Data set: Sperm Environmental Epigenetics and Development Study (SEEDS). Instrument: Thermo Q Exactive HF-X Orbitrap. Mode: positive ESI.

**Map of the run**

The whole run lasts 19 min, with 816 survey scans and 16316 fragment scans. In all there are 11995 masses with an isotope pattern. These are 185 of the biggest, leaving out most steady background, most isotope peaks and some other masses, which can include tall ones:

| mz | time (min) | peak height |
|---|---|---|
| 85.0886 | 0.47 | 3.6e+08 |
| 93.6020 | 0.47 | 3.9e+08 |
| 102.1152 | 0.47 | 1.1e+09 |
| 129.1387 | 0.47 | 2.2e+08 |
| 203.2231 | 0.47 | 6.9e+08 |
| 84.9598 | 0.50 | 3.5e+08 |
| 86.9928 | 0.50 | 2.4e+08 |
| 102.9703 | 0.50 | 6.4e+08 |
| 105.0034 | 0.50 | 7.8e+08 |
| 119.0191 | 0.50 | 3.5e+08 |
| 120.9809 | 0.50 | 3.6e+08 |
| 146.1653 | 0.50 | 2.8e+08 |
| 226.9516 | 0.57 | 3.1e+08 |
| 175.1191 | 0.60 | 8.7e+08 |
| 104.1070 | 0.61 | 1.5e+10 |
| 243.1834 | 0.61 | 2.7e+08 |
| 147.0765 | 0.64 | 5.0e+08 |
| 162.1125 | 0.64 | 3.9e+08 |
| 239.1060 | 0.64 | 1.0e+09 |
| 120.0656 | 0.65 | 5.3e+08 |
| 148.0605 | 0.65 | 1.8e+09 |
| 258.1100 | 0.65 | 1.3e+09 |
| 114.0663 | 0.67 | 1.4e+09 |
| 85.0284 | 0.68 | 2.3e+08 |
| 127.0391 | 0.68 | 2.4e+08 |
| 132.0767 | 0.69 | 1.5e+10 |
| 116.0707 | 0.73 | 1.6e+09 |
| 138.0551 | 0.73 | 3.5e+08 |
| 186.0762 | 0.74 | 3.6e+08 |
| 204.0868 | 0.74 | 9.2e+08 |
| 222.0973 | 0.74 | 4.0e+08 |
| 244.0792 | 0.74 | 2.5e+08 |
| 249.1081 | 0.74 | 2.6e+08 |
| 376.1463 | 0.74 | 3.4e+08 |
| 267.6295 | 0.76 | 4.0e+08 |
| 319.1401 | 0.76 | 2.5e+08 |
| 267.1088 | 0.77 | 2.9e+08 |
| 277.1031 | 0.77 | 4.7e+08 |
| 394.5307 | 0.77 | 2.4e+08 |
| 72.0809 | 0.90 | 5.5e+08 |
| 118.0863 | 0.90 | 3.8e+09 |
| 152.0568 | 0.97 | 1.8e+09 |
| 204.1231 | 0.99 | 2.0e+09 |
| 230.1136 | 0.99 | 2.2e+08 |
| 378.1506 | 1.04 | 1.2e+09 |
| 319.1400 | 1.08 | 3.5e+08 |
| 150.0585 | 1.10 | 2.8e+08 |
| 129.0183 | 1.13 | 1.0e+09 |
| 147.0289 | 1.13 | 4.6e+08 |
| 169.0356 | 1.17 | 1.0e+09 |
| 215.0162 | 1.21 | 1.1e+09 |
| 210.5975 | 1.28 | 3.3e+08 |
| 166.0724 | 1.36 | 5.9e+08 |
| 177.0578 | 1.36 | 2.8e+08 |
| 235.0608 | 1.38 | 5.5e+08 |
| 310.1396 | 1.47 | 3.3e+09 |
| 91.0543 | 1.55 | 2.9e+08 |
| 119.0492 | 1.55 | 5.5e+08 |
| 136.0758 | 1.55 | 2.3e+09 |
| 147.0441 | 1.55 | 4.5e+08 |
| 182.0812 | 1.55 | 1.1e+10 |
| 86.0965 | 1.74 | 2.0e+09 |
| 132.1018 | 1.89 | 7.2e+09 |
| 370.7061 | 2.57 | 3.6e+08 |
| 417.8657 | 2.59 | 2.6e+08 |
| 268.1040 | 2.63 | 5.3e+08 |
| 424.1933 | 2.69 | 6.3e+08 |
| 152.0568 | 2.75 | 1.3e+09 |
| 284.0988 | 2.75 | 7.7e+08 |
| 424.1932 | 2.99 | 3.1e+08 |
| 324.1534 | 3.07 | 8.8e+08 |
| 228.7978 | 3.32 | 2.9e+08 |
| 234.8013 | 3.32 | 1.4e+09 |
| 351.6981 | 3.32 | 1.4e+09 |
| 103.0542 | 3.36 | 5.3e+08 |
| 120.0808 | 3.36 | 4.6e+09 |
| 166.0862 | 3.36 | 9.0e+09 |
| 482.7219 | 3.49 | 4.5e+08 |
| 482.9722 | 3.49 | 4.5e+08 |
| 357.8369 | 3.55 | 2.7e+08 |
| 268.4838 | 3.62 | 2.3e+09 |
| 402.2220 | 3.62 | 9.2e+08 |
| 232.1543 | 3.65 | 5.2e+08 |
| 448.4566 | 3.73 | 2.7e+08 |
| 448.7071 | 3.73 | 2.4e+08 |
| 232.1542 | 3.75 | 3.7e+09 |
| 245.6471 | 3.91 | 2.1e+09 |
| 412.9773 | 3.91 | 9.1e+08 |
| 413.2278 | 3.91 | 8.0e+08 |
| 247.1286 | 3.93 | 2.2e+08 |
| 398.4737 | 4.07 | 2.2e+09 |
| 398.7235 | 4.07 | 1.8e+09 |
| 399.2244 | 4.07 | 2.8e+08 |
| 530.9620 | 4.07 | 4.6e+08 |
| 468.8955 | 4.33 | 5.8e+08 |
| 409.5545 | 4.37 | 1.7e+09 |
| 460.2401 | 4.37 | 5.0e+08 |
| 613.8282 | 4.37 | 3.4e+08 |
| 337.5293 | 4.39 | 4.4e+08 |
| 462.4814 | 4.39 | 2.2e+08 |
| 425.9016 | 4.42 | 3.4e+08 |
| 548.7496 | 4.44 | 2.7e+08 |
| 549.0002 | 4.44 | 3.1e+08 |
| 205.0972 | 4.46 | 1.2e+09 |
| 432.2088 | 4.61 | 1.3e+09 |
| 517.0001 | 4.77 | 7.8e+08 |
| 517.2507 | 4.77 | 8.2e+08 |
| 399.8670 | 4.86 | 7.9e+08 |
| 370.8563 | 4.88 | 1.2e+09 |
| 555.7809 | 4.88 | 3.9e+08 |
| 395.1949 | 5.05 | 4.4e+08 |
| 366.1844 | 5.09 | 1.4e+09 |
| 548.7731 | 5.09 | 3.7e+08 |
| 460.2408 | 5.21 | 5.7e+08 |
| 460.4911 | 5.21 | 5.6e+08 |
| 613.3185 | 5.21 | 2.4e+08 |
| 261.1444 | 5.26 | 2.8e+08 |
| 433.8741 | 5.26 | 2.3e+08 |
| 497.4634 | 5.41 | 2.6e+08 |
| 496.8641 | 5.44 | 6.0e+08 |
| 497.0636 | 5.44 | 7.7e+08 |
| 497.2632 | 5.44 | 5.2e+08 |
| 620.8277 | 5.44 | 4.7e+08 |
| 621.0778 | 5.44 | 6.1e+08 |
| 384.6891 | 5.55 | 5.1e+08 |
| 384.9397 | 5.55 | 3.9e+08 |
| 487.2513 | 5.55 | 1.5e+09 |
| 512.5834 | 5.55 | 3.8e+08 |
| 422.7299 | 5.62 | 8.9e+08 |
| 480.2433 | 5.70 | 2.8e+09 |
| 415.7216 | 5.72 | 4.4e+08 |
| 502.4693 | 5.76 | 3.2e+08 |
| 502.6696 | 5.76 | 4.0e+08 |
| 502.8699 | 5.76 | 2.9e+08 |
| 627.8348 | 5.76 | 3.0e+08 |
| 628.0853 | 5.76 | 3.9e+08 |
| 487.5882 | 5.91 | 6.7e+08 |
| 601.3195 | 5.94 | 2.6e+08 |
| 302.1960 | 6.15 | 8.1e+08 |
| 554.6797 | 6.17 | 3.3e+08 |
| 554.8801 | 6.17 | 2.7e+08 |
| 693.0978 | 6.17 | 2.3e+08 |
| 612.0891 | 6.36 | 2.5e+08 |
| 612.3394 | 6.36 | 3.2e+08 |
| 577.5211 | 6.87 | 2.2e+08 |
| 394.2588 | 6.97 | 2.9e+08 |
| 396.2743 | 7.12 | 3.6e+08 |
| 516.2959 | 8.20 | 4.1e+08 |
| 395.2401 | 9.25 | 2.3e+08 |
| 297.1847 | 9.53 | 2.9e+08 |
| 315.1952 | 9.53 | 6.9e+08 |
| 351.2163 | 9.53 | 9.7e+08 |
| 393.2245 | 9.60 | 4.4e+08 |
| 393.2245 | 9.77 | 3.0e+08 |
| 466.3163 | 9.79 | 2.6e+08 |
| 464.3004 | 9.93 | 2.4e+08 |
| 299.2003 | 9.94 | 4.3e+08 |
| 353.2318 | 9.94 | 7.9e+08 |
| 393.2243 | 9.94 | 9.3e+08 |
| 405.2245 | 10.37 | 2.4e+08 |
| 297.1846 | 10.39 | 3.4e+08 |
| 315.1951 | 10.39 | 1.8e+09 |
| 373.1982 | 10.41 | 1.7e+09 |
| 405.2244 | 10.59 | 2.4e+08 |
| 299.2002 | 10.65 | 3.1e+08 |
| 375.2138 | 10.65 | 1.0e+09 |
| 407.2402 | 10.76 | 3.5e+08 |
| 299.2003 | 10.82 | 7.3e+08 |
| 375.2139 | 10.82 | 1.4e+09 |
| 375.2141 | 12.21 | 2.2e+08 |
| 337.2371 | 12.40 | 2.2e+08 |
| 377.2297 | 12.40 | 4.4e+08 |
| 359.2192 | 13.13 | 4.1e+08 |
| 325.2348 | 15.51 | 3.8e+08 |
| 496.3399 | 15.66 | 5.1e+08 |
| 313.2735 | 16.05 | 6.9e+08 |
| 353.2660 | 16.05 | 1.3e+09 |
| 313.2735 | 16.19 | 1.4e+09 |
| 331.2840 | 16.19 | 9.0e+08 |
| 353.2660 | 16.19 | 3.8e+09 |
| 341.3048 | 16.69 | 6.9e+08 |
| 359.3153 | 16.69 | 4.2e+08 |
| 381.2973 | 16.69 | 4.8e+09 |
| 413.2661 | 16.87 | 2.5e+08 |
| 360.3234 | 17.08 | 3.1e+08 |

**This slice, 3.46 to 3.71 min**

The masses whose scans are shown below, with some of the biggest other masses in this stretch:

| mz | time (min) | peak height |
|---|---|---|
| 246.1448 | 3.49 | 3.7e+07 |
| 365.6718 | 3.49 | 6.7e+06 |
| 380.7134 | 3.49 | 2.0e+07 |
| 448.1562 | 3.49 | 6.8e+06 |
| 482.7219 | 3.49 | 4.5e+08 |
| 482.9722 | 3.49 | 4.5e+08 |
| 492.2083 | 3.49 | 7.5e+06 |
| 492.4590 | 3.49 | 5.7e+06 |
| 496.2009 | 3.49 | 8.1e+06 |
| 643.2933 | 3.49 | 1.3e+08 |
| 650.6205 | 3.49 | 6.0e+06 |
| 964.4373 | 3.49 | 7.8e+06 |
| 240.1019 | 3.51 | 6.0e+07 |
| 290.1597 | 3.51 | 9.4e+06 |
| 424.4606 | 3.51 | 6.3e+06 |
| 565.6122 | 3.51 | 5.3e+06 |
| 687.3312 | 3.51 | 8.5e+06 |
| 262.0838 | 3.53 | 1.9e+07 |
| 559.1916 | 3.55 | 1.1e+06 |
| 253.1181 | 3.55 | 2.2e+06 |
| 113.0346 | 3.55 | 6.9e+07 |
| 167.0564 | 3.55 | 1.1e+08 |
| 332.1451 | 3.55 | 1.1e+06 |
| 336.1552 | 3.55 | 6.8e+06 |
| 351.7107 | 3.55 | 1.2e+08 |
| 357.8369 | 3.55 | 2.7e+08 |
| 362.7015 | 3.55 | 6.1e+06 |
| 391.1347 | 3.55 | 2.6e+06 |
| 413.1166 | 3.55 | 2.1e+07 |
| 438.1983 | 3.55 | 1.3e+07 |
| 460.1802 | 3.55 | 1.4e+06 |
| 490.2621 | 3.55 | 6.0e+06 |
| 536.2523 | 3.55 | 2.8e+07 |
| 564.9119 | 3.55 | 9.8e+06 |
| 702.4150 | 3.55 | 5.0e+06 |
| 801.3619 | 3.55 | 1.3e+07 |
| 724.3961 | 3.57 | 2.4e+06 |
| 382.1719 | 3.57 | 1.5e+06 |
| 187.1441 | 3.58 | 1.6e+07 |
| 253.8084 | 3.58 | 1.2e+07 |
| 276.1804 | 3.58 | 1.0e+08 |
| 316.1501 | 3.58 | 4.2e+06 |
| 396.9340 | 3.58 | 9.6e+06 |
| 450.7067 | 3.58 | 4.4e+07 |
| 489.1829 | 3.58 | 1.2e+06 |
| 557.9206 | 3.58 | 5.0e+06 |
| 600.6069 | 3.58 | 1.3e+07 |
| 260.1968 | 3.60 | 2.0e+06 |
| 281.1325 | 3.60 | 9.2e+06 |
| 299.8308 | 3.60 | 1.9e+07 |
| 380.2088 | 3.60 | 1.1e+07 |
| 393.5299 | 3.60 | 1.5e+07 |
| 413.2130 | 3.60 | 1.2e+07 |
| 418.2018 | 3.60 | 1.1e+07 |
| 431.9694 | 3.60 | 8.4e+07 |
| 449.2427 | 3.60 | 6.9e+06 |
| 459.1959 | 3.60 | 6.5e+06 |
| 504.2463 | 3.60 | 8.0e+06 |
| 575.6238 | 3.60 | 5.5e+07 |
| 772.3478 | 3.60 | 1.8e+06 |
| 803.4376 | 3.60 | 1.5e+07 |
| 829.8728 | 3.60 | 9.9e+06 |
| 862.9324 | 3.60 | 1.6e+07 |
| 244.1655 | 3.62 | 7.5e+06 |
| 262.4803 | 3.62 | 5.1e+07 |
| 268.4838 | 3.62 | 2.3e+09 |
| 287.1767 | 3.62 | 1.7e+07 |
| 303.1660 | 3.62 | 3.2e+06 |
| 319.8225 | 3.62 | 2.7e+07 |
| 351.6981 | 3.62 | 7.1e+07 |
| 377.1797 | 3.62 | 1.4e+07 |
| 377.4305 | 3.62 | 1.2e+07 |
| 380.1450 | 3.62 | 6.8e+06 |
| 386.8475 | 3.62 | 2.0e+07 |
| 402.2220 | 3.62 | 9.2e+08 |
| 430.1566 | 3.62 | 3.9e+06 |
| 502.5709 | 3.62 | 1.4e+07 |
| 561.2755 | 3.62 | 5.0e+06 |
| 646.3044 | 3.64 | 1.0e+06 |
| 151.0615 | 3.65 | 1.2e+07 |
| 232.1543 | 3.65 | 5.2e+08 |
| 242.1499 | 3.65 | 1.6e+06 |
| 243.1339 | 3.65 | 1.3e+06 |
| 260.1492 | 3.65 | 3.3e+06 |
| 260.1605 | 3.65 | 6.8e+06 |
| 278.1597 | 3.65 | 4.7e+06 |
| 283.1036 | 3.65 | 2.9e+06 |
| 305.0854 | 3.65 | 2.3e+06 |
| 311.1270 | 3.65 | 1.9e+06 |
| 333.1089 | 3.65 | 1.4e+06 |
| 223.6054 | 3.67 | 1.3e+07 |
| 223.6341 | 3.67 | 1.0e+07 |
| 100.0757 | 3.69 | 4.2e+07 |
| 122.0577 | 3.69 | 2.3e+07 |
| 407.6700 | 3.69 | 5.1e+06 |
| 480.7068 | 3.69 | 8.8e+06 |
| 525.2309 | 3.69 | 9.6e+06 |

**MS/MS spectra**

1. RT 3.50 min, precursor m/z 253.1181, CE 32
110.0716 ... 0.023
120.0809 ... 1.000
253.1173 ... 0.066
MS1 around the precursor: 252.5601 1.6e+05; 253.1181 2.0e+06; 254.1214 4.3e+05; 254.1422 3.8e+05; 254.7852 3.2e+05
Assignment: Likely H-Phe-Ser-OH, NC(Cc1ccccc1)C(=O)NC(CO)C(=O)O or a close isomer (C12H16N2O4, [M+H]+).
Peak formulas, by exact mass:
253.1173 = C12H17N2O4+ (precursor)
120.0809 = C8H10N+ (C4H7NO4 lost)

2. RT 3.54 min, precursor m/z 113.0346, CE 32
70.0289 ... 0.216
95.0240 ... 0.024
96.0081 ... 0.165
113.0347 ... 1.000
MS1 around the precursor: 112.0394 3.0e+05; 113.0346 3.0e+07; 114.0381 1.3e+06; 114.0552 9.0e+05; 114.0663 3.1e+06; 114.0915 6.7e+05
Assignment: Likely Uracil, O=c1cc[nH]c(=O)[nH]1 or a close isomer (C4H4N2O2, [M+H]+). Class: Diazines.
Peak formulas, by exact mass:
113.0347 = C4H5N2O2+ (precursor)
96.0081 = C4H2NO2+ (NH3 lost)
95.0240 = C4H3N2O+ (H2O lost)
70.0289 = C3H4NO+ (HNCO lost)
Ranked candidates for C4H4N2O2 [M+H]+:
Uracil, O=c1cc[nH]c(=O)[nH]1 (0.40)
other (0.60)

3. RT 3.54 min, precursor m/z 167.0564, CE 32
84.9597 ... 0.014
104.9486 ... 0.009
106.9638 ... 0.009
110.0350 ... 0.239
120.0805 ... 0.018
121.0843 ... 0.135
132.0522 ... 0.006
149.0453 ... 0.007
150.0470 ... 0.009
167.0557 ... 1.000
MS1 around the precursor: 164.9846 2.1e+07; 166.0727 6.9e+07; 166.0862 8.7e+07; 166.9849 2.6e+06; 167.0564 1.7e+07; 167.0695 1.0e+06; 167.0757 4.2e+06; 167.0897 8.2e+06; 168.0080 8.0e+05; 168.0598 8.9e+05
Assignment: Likely 1-Methylxanthine, Cn1c(=O)[nH]c2nc[nH]c2c1=O (C6H6N4O2, [M+H]+). Class: Imidazopyrimidines. The spectrum may be mixed.
Peak formulas, by exact mass:
167.0557 = C6H7N4O2+ (precursor)
110.0350 = C4H4N3O+ (C2H3NO lost)
Ranked candidates for C6H6N4O2 [M+H]+:
1-Methylxanthine, Cn1c(=O)[nH]c2nc[nH]c2c1=O (0.87)
other (0.13)

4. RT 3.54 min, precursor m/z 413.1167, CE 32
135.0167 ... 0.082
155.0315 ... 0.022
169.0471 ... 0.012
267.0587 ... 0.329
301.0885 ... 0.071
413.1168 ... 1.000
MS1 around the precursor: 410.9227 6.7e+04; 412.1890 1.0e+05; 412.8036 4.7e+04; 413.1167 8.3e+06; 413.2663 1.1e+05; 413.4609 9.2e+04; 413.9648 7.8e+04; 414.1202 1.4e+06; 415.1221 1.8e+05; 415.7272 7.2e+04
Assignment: C15H22N2NaO10+; most likely C15H22N2O10 as [M+Na]+. No structure assigned. Class: Pyrimidine nucleosides.
Peak formulas, by exact mass:
413.1168 = C15H22N2NaO10+ (precursor)
267.0587 = C9H12N2NaO6+ (C6H10O4 lost)
155.0315 = C5H8NaO4+
135.0167 = C4H4N2NaO2+

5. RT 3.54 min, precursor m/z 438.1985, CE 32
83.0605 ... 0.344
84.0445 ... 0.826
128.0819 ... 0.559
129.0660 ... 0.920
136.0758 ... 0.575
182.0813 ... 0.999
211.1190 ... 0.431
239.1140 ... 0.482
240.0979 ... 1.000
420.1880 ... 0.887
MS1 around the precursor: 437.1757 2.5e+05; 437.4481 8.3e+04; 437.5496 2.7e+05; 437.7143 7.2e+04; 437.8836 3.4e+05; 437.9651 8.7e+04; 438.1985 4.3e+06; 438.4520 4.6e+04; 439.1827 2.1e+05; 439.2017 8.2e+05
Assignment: Tentatively NC(=O)CCC(N)C(=O)NC(CCC(N)=O)C(=O)NC(Cc1ccc(O)cc1)C(=O)O or a related isomer (C19H27N5O7, [M+H]+).
Peak formulas, by exact mass:
420.1880 = C19H26N5O6+ (H2O lost)
240.0979 = C10H14N3O4+ (C9H14N2O3 lost)
239.1140 = C10H15N4O3+ (C9H13NO4 lost)
211.1190 = C9H15N4O2+
182.0813 = C9H12NO3+
136.0758 = C8H10NO+
129.0660 = C5H9N2O2+
128.0819 = C5H10N3O+
84.0445 = C4H6NO+
83.0605 = C4H7N2+

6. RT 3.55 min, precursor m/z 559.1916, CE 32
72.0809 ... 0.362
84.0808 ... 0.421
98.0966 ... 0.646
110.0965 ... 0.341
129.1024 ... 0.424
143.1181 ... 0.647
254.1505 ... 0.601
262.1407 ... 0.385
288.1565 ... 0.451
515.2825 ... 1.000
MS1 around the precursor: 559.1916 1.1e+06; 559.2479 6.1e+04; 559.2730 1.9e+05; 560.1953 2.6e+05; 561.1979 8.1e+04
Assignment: Fragments with one fitting formula: 143.1181 C7H15N2O+, 129.1024 C6H13N2O+, 110.0965 C7H12N+, 98.0966 C6H12N+, 84.0808 C5H10N+, 72.0809 C4H10N+. Often a marker: 84.0808 (lysine or pipecolate immonium); isomers are possible. Formula: undetermined. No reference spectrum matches.

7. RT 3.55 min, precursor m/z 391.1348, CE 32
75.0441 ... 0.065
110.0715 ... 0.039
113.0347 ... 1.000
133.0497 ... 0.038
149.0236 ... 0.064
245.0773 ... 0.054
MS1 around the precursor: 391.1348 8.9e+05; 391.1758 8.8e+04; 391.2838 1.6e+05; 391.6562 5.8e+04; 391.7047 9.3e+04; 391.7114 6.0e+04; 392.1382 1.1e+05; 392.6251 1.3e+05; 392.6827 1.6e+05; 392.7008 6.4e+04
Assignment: Comes out with scan 4, and together they fit one molecule, C15H22N2O10, as [M+Na]+ there and [M+H]+ here. So this ion is probably C15H23N2O10+.
Peak formulas, by exact mass:
245.0773 = C9H13N2O6+ (C6H10O4 lost)
149.0236 = C8H5O3+
113.0347 = C4H5N2O2+
75.0441 = C3H7O2+

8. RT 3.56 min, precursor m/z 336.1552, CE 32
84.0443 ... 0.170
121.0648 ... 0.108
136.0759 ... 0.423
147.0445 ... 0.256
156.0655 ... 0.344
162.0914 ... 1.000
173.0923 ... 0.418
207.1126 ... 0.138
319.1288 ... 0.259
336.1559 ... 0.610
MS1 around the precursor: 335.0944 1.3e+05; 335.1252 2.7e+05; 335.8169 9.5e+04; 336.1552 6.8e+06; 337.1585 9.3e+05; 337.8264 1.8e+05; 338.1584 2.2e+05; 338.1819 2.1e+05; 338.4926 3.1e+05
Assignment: The ion is C16H22N3O5+. Class: Carboxylic acids and derivatives.
Peak formulas, by exact mass:
336.1559 = C16H22N3O5+ (precursor)
319.1288 = C16H19N2O5+ (NH3 lost)
207.1126 = C11H15N2O2+ (C5H7NO3 lost)
173.0923 = C7H13N2O3+ (C9H9NO2 lost)
162.0914 = C10H12NO+ (C6H10N2O4 lost)
156.0655 = C7H10NO3+ (C9H12N2O2 lost)
147.0445 = C9H7O2+ (C7H15N3O3 lost)
136.0759 = C8H10NO+
121.0648 = C8H9O+
84.0443 = C4H6NO+

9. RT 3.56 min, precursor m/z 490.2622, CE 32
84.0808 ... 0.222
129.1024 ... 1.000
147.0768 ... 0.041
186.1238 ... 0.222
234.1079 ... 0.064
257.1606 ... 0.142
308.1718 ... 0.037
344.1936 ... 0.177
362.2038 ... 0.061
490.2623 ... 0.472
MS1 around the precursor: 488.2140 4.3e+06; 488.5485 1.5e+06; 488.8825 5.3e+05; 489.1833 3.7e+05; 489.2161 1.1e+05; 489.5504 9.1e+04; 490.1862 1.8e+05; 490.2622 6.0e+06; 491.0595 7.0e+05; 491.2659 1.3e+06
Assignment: C19H36N7O8+; most likely C19H35N7O8 as [M+H]+. No structure assigned. Class: Polypeptides.
Peak formulas, by exact mass:
490.2623 = C19H36N7O8+ (precursor)
362.2038 = C14H28N5O6+ (C5H8N2O2 lost)
344.1936 = C14H26N5O5+ (C5H10N2O3 lost)
257.1606 = C11H21N4O3+
234.1079 = C8H16N3O5+
186.1238 = C8H16N3O2+
147.0768 = C5H11N2O3+
129.1024 = C6H13N2O+
84.0808 = C5H10N+

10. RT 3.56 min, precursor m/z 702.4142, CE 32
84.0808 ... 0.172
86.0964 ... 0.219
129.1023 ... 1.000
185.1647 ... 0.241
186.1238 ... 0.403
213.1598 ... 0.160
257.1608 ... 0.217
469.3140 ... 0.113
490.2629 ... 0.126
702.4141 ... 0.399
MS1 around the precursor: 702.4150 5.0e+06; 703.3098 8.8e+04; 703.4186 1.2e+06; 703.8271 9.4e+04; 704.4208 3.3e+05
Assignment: Fragments with one fitting formula: 129.1023 C6H13N2O+, 86.0964 C5H12N+, 84.0808 C5H10N+. Often a marker: 86.0964 (leucine or isoleucine immonium), 84.0808 (lysine or pipecolate immonium); isomers are possible. Formula: undetermined. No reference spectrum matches.

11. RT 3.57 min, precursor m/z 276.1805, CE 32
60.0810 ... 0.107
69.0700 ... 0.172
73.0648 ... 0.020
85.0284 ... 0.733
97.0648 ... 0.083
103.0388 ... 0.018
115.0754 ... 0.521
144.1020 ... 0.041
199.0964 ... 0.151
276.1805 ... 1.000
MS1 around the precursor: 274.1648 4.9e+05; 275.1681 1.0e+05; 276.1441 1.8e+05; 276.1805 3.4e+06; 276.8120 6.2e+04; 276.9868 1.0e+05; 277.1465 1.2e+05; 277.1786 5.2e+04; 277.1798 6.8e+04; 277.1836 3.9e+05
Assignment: [M+H]+ of CAR 6:0;O, C13H25NO5 (rule-based lipid annotation).
Peak formulas, by exact mass:
276.1805 = C13H26NO5+ (precursor)
199.0964 = C10H15O4+
144.1020 = C7H14NO2+ (C6H12O3 lost)
115.0754 = C6H11O2+ (C7H15NO3 lost)
97.0648 = C6H9O+ (C7H17NO4 lost)
85.0284 = C4H5O2+ (C9H21NO3 lost)
69.0700 = C5H9+
60.0810 = C3H10N+

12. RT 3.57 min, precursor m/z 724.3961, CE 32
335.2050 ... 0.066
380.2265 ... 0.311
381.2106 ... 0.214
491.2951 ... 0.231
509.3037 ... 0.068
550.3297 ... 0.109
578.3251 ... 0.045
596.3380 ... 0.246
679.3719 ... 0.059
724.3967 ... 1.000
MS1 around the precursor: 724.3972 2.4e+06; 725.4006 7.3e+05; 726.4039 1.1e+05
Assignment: Best ion formula, uncertain: C30H55N9NaO10+.

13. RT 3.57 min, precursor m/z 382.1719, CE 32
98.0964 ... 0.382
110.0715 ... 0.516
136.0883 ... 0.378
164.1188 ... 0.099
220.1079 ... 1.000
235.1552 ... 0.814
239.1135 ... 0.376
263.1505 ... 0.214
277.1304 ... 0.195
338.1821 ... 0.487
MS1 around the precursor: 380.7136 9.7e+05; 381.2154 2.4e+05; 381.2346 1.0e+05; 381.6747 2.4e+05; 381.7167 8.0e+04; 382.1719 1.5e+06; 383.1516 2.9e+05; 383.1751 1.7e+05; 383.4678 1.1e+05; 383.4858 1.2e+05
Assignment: Best ion formula, uncertain: C16H24N5O6+. Another ion of the same compound would help confirm this.
Peak formulas, by exact mass:
338.1821 = C15H24N5O4+ (CO2 lost)
277.1304 = C13H17N4O3+ (C3H7NO3 lost)
263.1505 = C13H19N4O2+ (C3H5NO4 lost)
239.1135 = C10H15N4O3+ (C6H9NO3 lost)
235.1552 = C12H19N4O+ (C4H5NO5 lost)
220.1079 = C11H14N3O2+ (C5H10N2O4 lost)
164.1188 = C9H14N3+
136.0883 = C9H12O+•
110.0715 = C5H8N3+
98.0964 = C6H12N+

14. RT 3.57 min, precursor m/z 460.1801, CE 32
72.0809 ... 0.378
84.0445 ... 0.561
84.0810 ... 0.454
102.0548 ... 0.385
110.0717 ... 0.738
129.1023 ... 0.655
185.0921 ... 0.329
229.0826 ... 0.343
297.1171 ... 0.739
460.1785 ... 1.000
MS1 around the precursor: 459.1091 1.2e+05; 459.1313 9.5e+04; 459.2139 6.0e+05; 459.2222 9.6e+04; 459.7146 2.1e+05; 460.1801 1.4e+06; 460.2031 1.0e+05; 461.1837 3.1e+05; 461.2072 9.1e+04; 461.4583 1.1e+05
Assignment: Appears at about the same time as scan 5, and the two masses fit one molecule, C19H27N5O7, as [M+H]+ there and [M+Na]+ here. Tentatively NC(=O)CCC(N)C(=O)NC(CCC(N)=O)C(=O)NC(Cc1ccc(O)cc1)C(=O)O or a related isomer (C19H27N5O7, [M+Na]+). Another ion of the same compound would help confirm this.
Peak formulas, by exact mass:
460.1785 = C19H27N5NaO7+ (precursor)
297.1171 = C10H18N4NaO5+ (C9H9NO2 lost)
229.0826 = C9H13N2O5+
185.0921 = C8H13N2O3+
129.1023 = C6H13N2O+
110.0717 = C5H8N3+
102.0548 = C4H8NO2+
84.0810 = C5H10N+
84.0445 = C4H6NO+
72.0809 = C4H10N+

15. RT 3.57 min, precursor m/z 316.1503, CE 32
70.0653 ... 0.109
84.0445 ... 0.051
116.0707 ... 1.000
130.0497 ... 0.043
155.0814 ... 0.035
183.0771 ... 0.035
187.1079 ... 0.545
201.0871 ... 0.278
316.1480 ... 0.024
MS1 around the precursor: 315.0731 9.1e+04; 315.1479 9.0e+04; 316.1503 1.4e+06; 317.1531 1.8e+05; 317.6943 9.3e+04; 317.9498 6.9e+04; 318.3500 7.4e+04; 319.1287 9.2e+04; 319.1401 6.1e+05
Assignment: C13H22N3O6+; most likely C13H21N3O6 as [M+H]+. No structure assigned. Class: Carboxylic acids and derivatives.
Peak formulas, by exact mass:
316.1480 = C13H22N3O6+ (precursor)
201.0871 = C8H13N2O4+ (C5H9NO2 lost)
187.1079 = C8H15N2O3+ (C5H7NO3 lost)
130.0497 = C5H8NO3+ (C8H14N2O3 lost)
116.0707 = C5H10NO2+
84.0445 = C4H6NO+
70.0653 = C4H8N+
Ranked candidates for C13H21N3O6 [M+H]+:
CC(NC(=O)CCC(N)C(=O)O)C(=O)N1CCCC1C(=O)O (in silico) (0.21)
Glu-Ala-Pro, CC(NC(=O)C(N)CCC(=O)O)C(=O)N1CCCC1C(=O)O (0.06)
other (0.73)

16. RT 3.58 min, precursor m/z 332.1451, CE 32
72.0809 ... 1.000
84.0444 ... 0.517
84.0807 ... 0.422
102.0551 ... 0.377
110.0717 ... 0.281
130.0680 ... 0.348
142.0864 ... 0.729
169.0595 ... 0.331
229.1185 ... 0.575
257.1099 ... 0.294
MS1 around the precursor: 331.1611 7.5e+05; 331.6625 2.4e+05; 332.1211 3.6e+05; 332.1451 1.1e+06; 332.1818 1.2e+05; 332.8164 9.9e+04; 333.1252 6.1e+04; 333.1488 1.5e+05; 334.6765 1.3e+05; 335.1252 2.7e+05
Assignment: Best ion formula, uncertain: C13H22N3O7+.
Peak formulas, by exact mass:
229.1185 = C10H17N2O4+ (C3H5NO3 lost)
142.0864 = C7H12NO2+ (C6H10N2O5 lost)
110.0717 = C5H8N3+
102.0551 = C4H8NO2+
84.0807 = C5H10N+
84.0444 = C4H6NO+
72.0809 = C4H10N+

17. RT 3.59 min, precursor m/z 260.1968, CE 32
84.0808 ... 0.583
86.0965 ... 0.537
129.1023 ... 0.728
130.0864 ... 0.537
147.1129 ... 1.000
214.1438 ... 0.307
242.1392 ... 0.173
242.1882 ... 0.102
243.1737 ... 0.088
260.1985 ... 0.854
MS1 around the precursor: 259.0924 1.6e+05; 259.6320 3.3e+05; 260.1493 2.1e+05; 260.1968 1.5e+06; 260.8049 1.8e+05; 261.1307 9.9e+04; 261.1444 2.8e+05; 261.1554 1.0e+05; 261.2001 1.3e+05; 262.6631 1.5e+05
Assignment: C12H26N3O3+; most likely C12H25N3O3 as [M+H]+. No structure assigned.
Peak formulas, by exact mass:
260.1985 = C12H26N3O3+ (precursor)
214.1438 = C11H20NO3+ (CH6N2 lost)
147.1129 = C6H15N2O2+ (C6H11NO lost)
130.0864 = C6H12NO2+ (C6H14N2O lost)
129.1023 = C6H13N2O+ (C6H13NO2 lost)
86.0965 = C5H12N+ (C7H14N2O3 lost)
84.0808 = C5H10N+ (C7H16N2O3 lost)
Ranked candidates for C12H25N3O3 [M+H]+:
isoleucyl-lysine, CCC(C)C(N)C(=O)NC(CCCCN)C(=O)O (0.20)
leucyllysine, CC(C)CC(N)C(=O)NC(CCCCN)C(=O)O (0.12)
other (0.68)

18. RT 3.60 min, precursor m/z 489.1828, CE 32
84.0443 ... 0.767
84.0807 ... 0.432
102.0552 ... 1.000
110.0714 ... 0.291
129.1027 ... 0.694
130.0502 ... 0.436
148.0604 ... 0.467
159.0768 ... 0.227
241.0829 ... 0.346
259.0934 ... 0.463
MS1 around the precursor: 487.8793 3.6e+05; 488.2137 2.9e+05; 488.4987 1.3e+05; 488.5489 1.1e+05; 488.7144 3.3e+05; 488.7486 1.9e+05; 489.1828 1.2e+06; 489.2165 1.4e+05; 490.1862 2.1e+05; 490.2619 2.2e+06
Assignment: C19H29N4O11+; most likely C19H28N4O11 as [M+H]+. No structure assigned.
Peak formulas, by exact mass:
259.0934 = C10H15N2O6+
241.0829 = C10H13N2O5+
159.0768 = C6H11N2O3+
148.0604 = C5H10NO4+
130.0502 = C5H8NO3+
129.1027 = C6H13N2O+
110.0714 = C5H8N3+
102.0552 = C4H8NO2+
84.0807 = C5H10N+
84.0443 = C4H6NO+
Ranked candidates:
CC(O)C(NC(=O)C1CCC(=O)N1)C(=O)NC(CCC(=O)O)C(=O)NC(CCC(=O)O)C(=O)O as [M+H]+ (in silico) (0.08)
CC(O)C(NC(=O)C(N)CCC(=O)O)C(=O)NC(CCC(=O)O)C(=O)NC(CCC(=O)O)C(=O)O as [M+H-H2O]+ (in silico) (0.04)
other (0.88)

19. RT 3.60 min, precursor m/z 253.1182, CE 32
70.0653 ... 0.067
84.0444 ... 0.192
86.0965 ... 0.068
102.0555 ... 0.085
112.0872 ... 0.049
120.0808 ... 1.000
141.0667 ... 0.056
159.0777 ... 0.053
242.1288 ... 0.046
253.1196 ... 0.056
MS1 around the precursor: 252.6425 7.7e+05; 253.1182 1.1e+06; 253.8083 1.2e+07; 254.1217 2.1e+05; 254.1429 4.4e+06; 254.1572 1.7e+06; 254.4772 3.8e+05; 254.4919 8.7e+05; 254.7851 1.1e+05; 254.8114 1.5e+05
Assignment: Tentatively H-Phe-Ser-OH, NC(Cc1ccccc1)C(=O)NC(CO)C(=O)O or a related isomer (C12H16N2O4, [M+H]+). Class: Carboxylic acids and derivatives. The spectrum may be mixed.
Peak formulas, by exact mass:
141.0667 = C6H9N2O2+ (C6H8O2 lost)
120.0808 = C8H10N+ (C4H7NO4 lost)
102.0555 = C4H8NO2+ (C8H9NO2 lost)
86.0965 = C5H12N+ (C7H5NO4 lost)
84.0444 = C4H6NO+ (C8H11NO3 lost)
70.0653 = C4H8N+ (C8H9NO4 lost)

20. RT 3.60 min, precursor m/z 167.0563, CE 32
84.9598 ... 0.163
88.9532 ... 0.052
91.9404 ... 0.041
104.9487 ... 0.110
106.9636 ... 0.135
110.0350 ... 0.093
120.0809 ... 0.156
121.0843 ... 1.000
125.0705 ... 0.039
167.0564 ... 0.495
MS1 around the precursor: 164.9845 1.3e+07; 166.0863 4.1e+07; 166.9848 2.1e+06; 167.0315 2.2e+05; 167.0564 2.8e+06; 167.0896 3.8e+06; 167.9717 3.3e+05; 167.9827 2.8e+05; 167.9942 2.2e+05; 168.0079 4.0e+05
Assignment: The ion is C6H7N4O2+. This scan alone may not settle the call. Some main peaks are unassigned, so the spectrum may be mixed. The spectrum may be mixed.

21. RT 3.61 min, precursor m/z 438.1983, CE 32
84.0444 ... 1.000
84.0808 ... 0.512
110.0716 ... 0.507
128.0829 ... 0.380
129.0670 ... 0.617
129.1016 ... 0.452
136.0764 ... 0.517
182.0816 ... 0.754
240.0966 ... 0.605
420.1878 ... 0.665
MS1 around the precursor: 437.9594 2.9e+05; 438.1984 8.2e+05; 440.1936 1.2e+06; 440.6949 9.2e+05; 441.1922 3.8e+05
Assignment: Tentatively NC(=O)CCC(N)C(=O)NC(CCC(N)=O)C(=O)NC(Cc1ccc(O)cc1)C(=O)O or a related isomer (C19H27N5O7, [M+H]+).
Peak formulas, by exact mass:
420.1878 = C19H26N5O6+ (H2O lost)
182.0816 = C9H12NO3+
136.0764 = C8H10NO+
129.1016 = C6H13N2O+
129.0670 = C5H9N2O2+
128.0829 = C5H10N3O+
110.0716 = C5H8N3+
84.0808 = C5H10N+
84.0444 = C4H6NO+

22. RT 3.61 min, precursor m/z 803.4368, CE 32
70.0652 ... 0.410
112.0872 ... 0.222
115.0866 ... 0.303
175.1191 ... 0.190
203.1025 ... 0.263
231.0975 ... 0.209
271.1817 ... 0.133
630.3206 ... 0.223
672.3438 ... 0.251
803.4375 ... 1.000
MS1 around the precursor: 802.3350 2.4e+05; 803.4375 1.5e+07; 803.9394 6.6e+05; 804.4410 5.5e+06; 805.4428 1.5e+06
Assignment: Fragments with one fitting formula: 115.0866 C5H11N2O+, 112.0872 C5H10N3+, 70.0652 C4H8N+. Often a marker: 70.0652 (proline immonium); isomers are possible. Formula: undetermined. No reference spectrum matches.

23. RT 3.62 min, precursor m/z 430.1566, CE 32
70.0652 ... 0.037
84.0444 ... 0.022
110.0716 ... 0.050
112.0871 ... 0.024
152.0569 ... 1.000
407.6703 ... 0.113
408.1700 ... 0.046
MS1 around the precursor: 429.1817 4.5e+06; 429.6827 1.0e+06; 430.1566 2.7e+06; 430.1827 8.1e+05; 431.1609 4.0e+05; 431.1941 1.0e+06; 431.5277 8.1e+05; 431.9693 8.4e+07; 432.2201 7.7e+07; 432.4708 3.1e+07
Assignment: C16H24N5O9+; most likely C16H23N5O9 as [M+H]+. No structure assigned.
Peak formulas, by exact mass:
152.0569 = C5H6N5O+
110.0716 = C5H8N3+

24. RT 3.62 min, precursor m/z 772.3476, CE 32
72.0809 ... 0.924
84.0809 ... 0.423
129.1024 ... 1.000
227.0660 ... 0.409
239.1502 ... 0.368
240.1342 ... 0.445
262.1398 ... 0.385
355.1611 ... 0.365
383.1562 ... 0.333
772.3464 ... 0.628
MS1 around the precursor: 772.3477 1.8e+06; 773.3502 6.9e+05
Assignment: C31H50N9O14+; most likely C31H49N9O14 as [M+H]+. No structure assigned.
Peak formulas, by exact mass:
772.3464 = C31H50N9O14+ (precursor)
262.1398 = C10H20N3O5+
240.1342 = C11H18N3O3+
239.1502 = C11H19N4O2+
227.0660 = C9H11N2O5+
129.1024 = C6H13N2O+
84.0809 = C5H10N+
72.0809 = C4H10N+
Ranked candidates for C31H49N9O14 [M+H]+:
CC(C)C(NC(=O)CNC(=O)C(CC(=O)O)NC(=O)C1CCC(=O)N1)C(=O)NC(CCC(N)=O)C(=O)NC(CCCCN)C(=O)NC(CC(=O)O)C(=O)O (in silico) (0.15)
other (0.85)

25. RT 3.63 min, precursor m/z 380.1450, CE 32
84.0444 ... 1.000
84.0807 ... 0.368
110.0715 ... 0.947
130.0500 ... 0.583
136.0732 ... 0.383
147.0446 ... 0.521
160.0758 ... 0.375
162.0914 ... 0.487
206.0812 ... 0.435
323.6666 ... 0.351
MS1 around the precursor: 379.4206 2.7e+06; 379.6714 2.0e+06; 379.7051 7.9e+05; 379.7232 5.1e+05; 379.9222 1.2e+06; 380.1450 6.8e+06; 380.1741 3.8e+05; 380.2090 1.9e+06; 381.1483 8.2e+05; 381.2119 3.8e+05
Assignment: Best ion formula, uncertain: C17H22N3O7+. The spectrum may be mixed.
Peak formulas, by exact mass:
206.0812 = C11H12NO3+ (C6H10N2O4 lost)
162.0914 = C10H12NO+
160.0758 = C10H10NO+
147.0446 = C9H7O2+
130.0500 = C5H8NO3+
110.0715 = C5H8N3+
84.0807 = C5H10N+
84.0444 = C4H6NO+

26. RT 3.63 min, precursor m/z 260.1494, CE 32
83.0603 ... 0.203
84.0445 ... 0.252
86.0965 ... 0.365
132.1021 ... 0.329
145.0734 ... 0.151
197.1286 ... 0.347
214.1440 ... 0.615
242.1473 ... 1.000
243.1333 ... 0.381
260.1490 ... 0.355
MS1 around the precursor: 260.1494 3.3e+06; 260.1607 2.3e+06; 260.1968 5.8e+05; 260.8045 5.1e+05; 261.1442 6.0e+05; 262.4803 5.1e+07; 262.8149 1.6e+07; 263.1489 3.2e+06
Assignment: Best ion formula, uncertain: C12H22NO5+. The spectrum may be mixed.

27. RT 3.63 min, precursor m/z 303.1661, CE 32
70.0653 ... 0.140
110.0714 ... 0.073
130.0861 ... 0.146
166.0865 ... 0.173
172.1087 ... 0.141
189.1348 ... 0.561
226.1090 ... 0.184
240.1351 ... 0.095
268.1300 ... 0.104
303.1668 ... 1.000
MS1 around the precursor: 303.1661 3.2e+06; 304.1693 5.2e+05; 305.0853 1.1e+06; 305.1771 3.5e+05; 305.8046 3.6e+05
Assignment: Precursor loses H2O + NH3 to 268.1300. Fragments with one fitting formula: 166.0865 C9H12NO2+, 130.0861 C6H12NO2+, 110.0714 C5H8N3+, 70.0653 C4H8N+. Often a marker: 70.0653 (proline immonium); isomers are possible. Formula: undetermined. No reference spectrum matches.

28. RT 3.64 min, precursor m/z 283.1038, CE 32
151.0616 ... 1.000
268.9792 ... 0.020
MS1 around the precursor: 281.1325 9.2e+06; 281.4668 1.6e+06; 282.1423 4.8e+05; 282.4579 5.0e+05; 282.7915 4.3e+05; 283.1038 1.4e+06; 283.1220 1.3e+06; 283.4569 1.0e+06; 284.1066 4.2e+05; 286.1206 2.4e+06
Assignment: Precursor loses C5H8O4 to 151.0616. Fragments with one fitting formula: 151.0616 C6H7N4O+. Formula: undetermined. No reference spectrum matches. The spectrum may be mixed.

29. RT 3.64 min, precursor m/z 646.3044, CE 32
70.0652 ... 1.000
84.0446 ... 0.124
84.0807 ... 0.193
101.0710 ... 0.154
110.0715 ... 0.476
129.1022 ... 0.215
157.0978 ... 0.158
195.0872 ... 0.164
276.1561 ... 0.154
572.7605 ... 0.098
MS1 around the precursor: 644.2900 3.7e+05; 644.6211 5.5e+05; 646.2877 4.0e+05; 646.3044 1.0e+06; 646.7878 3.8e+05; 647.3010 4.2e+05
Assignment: Best ion formula, uncertain: C26H44N7O12+. This spectrum alone may not be enough to confirm it.
Peak formulas, by exact mass:
157.0978 = C7H13N2O2+
129.1022 = C6H13N2O+
110.0715 = C5H8N3+
101.0710 = C4H9N2O+
84.0807 = C5H10N+
84.0446 = C4H6NO+
70.0652 = C4H8N+

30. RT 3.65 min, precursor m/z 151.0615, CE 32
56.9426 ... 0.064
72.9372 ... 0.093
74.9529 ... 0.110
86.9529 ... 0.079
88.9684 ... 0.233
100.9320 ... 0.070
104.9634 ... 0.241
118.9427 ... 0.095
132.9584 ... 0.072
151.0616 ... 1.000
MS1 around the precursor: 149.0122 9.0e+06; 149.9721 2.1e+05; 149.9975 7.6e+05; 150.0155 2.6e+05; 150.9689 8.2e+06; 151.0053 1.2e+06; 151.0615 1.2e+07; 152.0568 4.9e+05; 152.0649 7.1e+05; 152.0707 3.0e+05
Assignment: Reads as inorganic or metal-containing ion.

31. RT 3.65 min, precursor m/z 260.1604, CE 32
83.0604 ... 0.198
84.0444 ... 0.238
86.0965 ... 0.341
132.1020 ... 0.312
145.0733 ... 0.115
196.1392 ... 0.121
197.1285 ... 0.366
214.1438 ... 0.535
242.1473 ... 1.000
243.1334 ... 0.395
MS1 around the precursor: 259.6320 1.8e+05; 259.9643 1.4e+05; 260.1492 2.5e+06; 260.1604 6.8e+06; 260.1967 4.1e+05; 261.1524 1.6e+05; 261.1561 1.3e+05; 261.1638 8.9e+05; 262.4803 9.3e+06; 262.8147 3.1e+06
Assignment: C11H22N3O4+; most likely C11H21N3O4 as [M+H]+. No structure assigned. Class: Carboxylic acids and derivatives.
Peak formulas, by exact mass:
243.1334 = C11H19N2O4+ (NH3 lost)
197.1285 = C10H17N2O2+ (CH5NO2 lost)
132.1020 = C6H14NO2+ (C5H8N2O2 lost)
86.0965 = C5H12N+ (C6H10N2O4 lost)
84.0444 = C4H6NO+ (C7H16N2O3 lost)
83.0604 = C4H7N2+ (C7H15NO4 lost)
Ranked candidates for C11H21N3O4 [M+H]+:
Gln-Ile, CCC(C)C(NC(=O)C(N)CCC(N)=O)C(=O)O (0.10)
Gln-Leu, CC(C)CC(NC(=O)C(N)CCC(N)=O)C(=O)O (0.06)
other (0.84)

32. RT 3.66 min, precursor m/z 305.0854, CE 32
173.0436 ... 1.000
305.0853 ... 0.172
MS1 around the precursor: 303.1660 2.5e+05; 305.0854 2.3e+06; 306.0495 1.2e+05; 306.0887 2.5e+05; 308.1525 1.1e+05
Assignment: C11H14N4NaO5+; most likely C11H14N4O5 as [M+Na]+. No structure assigned. This scan alone may not settle the call.
Peak formulas, by exact mass:
305.0853 = C11H14N4NaO5+ (precursor)
173.0436 = C6H6N4NaO+ (C5H8O4 lost)

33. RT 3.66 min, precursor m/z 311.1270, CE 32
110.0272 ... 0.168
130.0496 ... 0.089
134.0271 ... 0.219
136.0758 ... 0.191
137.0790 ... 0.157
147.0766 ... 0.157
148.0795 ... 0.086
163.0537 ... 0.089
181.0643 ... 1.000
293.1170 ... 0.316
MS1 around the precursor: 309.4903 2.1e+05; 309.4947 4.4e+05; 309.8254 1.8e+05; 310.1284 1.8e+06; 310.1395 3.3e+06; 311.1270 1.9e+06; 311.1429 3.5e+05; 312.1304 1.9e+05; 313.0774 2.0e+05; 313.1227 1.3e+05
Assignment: C11H23N2O6S+; most likely C11H22N2O6S as [M+H]+. No structure assigned. Class: Carboxylic acids and derivatives. This scan alone may not settle the call.
Peak formulas, by exact mass:
293.1170 = C11H21N2O5S+ (H2O lost)
181.0643 = C5H13N2O3S+ (C6H10O3 lost)
163.0537 = C5H11N2O2S+ (C6H12O4 lost)
148.0795 = C6H14NOS+ (C5H9NO5 lost)
147.0766 = C5H11N2O3+ (C6H12O3S lost)
136.0758 = C8H10NO+
134.0271 = C4H8NO2S+ (C7H15NO4 lost)
130.0496 = C5H8NO3+ (C6H15NO3S lost)
110.0272 = C2H8NO2S+
Ranked candidates for C11H22N2O6S [M+H]+:
CC(C)(CO)C(O)C(=O)NCCC(=O)NCCS(=O)O (in silico) (0.18)
other (0.82)

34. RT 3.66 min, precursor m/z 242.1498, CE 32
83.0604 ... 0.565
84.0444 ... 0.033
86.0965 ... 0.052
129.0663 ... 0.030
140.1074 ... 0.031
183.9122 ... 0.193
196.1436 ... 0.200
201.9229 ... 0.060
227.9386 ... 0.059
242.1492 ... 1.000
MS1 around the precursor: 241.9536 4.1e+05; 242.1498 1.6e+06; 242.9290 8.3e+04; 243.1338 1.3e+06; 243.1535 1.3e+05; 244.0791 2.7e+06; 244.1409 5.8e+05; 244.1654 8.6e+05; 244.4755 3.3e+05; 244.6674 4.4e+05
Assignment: Appears at about the same time as scan 31, and the two masses fit one molecule, C11H21N3O4, as [M+H]+ there and [M+H-H2O]+ here. The ion is then C11H20N3O3+.
Peak formulas, by exact mass:
242.1492 = C11H20N3O3+ (precursor)
140.1074 = C8H14NO+ (C3H6N2O2 lost)
129.0663 = C5H9N2O2+ (C6H11NO lost)
86.0965 = C5H12N+ (C6H8N2O3 lost)
84.0444 = C4H6NO+ (C7H14N2O2 lost)
83.0604 = C4H7N2+ (C7H13NO3 lost)

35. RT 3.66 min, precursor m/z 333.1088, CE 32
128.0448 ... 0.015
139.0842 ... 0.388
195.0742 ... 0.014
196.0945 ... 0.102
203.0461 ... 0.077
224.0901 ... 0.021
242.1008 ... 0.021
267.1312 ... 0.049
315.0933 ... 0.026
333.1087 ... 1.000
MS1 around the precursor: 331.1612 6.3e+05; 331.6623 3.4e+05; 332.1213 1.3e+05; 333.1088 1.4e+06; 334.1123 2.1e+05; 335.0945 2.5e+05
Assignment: Appears at about the same time as scan 33, and the two masses fit one molecule, C11H22N2O6S, as [M+H]+ there and [M+Na]+ here. So this ion is probably C11H22N2NaO6S+.
Peak formulas, by exact mass:
333.1087 = C11H22N2NaO6S+ (precursor)
267.1312 = C11H20N2NaO4+ (H2O2S lost)
242.1008 = C9H17NNaO5+ (C2H5NOS lost)
224.0901 = C9H15NNaO4+ (C2H7NO2S lost)
203.0461 = C5H12N2NaO3S+ (C6H10O3 lost)
196.0945 = C8H15NNaO3+ (C3H7NO3S lost)
139.0842 = C5H12N2NaO+ (C6H10O5S lost)
Ranked candidates for C11H22N2O6S [M+Na]+:
CC(C)(CO)C(O)C(=O)NCCC(=O)NCCS(=O)O (in silico) (0.22)
other (0.78)

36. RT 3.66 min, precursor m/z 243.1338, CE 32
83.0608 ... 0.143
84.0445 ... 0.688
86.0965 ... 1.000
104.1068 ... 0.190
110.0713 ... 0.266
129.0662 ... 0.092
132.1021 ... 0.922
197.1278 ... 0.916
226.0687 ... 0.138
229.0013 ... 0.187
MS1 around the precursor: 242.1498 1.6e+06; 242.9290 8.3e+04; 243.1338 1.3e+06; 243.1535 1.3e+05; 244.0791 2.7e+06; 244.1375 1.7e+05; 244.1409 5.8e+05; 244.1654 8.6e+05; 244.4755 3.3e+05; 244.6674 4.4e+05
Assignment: Appears at about the same time as scan 31, and the two masses fit one molecule, C11H21N3O4, as [M+H]+ there and [M+H-NH3]+ here. The ion is then C11H19N2O4+.
Peak formulas, by exact mass:
197.1278 = C10H17N2O2+ (CH2O2 lost)
132.1021 = C6H14NO2+ (C5H5NO2 lost)
129.0662 = C5H9N2O2+ (C6H10O2 lost)
104.1068 = C5H14NO+ (C6H5NO3 lost)
86.0965 = C5H12N+ (C6H7NO4 lost)
84.0445 = C4H6NO+ (C7H13NO3 lost)
83.0608 = C4H7N2+ (C7H12O4 lost)

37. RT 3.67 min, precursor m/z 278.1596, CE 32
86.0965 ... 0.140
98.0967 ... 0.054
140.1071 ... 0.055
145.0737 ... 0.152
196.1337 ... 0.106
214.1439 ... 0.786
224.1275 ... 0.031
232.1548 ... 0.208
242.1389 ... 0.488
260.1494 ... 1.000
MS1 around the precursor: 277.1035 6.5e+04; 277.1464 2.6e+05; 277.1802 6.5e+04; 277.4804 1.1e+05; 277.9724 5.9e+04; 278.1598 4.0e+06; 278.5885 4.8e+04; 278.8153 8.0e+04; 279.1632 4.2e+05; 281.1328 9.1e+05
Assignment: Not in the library, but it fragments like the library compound (CC(C)CC(NC(C=O)C(O)C(O)C(O)CO)C(=O)O) offset by -15.9949 = -O. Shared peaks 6, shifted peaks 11. Formula C12H23NO6, [M+H]+. Reads as one oxygen fewer (a deoxy form). Treat the relationship as a lead only.
Peak formulas, by exact mass:
260.1494 = C12H22NO5+ (H2O lost)
242.1389 = C12H20NO4+ (2 H2O lost)
232.1548 = C11H22NO4+ (CH2O2 lost)
224.1275 = C12H18NO3+ (3 H2O lost)
214.1439 = C11H20NO3+ (CH2O2 + H2O lost)
196.1337 = C11H18NO2+
140.1071 = C8H14NO+ (C4H10O5 lost)
86.0965 = C5H12N+ (C7H12O6 lost)

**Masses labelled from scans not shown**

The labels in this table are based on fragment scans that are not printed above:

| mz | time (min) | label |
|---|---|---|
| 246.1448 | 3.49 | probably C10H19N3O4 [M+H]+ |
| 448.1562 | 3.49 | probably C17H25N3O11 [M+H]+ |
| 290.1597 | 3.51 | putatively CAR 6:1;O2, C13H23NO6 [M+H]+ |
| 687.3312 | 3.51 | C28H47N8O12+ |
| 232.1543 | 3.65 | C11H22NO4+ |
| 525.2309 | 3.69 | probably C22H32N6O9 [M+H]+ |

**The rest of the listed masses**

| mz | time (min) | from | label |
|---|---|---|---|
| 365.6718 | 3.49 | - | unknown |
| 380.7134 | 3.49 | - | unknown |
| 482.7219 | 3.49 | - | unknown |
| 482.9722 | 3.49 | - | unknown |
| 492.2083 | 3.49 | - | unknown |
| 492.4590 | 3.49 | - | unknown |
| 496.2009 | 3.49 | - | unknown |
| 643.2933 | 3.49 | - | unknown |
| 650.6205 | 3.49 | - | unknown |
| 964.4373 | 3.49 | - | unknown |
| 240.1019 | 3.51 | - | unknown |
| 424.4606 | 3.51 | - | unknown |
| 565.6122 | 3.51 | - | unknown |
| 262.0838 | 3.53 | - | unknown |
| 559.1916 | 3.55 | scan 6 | unknown |
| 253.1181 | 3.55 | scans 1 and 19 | likely H-Phe-Ser-OH or an isomer, C12H16N2O4 [M+H]+ |
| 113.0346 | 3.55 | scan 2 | likely Uracil or an isomer, C4H4N2O2 [M+H]+ |
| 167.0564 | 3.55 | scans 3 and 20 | likely 1-Methylxanthine, C6H6N4O2 [M+H]+ (the spectrum may be mixed) |
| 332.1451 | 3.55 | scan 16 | tentatively C13H22N3O7+ |
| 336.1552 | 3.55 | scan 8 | C16H22N3O5+ |
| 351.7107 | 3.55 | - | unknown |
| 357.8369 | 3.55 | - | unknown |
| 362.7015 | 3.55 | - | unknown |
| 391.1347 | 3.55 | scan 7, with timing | probably [M+H]+ of the molecule that gives 413.1166 (C15H22N2O10) |
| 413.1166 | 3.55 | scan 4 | probably C15H22N2O10 [M+Na]+ |
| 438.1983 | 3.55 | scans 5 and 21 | tentatively NC(=O)CCC(N)C(=O)NC(CCC(N)=O)C(=O)NC(Cc1ccc(O)cc1)C(=O)O or an isomer, C19H27N5O7 [M+H]+ |
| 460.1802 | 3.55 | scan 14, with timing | probably [M+Na]+ of the molecule that gives 438.1983 (C19H27N5O7) |
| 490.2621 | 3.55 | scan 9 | probably C19H35N7O8 [M+H]+ |
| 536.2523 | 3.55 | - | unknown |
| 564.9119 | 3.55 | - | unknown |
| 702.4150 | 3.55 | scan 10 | unknown |
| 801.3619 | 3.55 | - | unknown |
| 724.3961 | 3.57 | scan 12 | tentatively C30H55N9NaO10+ |
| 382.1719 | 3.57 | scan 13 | tentatively C16H24N5O6+ |
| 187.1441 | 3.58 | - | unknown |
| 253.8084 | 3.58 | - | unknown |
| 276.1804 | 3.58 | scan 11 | CAR 6:0;O, C13H25NO5 [M+H]+ |
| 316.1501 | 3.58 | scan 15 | probably C13H21N3O6 [M+H]+ |
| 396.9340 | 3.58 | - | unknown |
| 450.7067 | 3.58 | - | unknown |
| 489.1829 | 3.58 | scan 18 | probably C19H28N4O11 [M+H]+ |
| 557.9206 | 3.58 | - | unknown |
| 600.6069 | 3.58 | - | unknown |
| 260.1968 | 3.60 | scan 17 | probably C12H25N3O3 [M+H]+ |
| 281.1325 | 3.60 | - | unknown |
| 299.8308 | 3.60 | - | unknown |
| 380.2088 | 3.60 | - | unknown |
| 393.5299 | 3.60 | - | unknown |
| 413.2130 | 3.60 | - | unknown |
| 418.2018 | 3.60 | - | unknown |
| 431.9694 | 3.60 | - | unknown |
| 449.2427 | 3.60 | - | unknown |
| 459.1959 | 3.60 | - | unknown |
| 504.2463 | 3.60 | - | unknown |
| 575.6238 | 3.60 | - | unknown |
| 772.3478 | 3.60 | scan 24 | probably C31H49N9O14 [M+H]+ |
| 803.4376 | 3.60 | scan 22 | unknown |
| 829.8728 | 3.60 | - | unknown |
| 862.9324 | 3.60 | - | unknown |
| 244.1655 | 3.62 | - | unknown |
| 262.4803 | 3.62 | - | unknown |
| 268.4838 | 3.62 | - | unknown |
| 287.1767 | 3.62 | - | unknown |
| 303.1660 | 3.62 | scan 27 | unknown |
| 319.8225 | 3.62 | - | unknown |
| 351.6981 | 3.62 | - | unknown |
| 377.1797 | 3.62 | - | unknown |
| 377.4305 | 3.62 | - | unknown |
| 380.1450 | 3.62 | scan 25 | tentatively C17H22N3O7+ (the spectrum may be mixed) |
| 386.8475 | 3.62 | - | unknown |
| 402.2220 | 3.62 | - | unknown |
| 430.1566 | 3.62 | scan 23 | probably C16H23N5O9 [M+H]+ |
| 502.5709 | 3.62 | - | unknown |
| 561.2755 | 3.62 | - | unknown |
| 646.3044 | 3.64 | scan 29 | tentatively C26H44N7O12+ |
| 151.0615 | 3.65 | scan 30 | probably an inorganic or metal-containing ion |
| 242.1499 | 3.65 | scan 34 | probably C11H20N3O3+ |
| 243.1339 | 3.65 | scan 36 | C11H19N2O4+ |
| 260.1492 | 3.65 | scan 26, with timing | probably [M+H-H2O]+ of the molecule that gives 278.1597 (C12H23NO6) |
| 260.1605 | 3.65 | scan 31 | probably C11H21N3O4 [M+H]+ |
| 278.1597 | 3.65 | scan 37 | probably C12H23NO6 [M+H]+ |
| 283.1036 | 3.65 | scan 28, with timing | probably [M+H]+ of the molecule that gives 305.0854 (C11H14N4O5) |
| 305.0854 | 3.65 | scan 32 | probably C11H14N4O5 [M+Na]+ |
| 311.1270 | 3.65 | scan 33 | probably C11H22N2O6S [M+H]+ |
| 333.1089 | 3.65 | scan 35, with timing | probably [M+Na]+ of the molecule that gives 311.1270 (C11H22N2O6S) |
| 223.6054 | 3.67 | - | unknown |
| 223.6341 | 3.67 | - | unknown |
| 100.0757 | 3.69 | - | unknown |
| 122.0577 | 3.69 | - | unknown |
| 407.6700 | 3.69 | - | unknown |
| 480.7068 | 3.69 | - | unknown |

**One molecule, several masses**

- At 3.55 min, 2 masses probably come from one molecule, tentatively NC(=O)CCC(N)C(=O)NC(CCC(N)=O)C(=O)NC(Cc1ccc(O)cc1)C(=O)O or an isomer (C19H27N5O7): 438.1983 [M+H]+ and 460.1802 [M+Na]+.
- At 3.55 min, 2 masses probably come from one molecule, C15H22N2O10: 413.1166 [M+Na]+ and 391.1347 [M+H]+.
- At 3.65 min, 2 masses probably come from one molecule, C12H23NO6: 278.1597 [M+H]+ and 260.1492 [M+H-H2O]+.
- At 3.65 min, 2 masses probably come from one molecule, C11H14N4O5: 305.0854 [M+Na]+ and 283.1036 [M+H]+.
- At 3.65 min, 2 masses probably come from one molecule, C11H22N2O6S: 311.1270 [M+H]+ and 333.1089 [M+Na]+.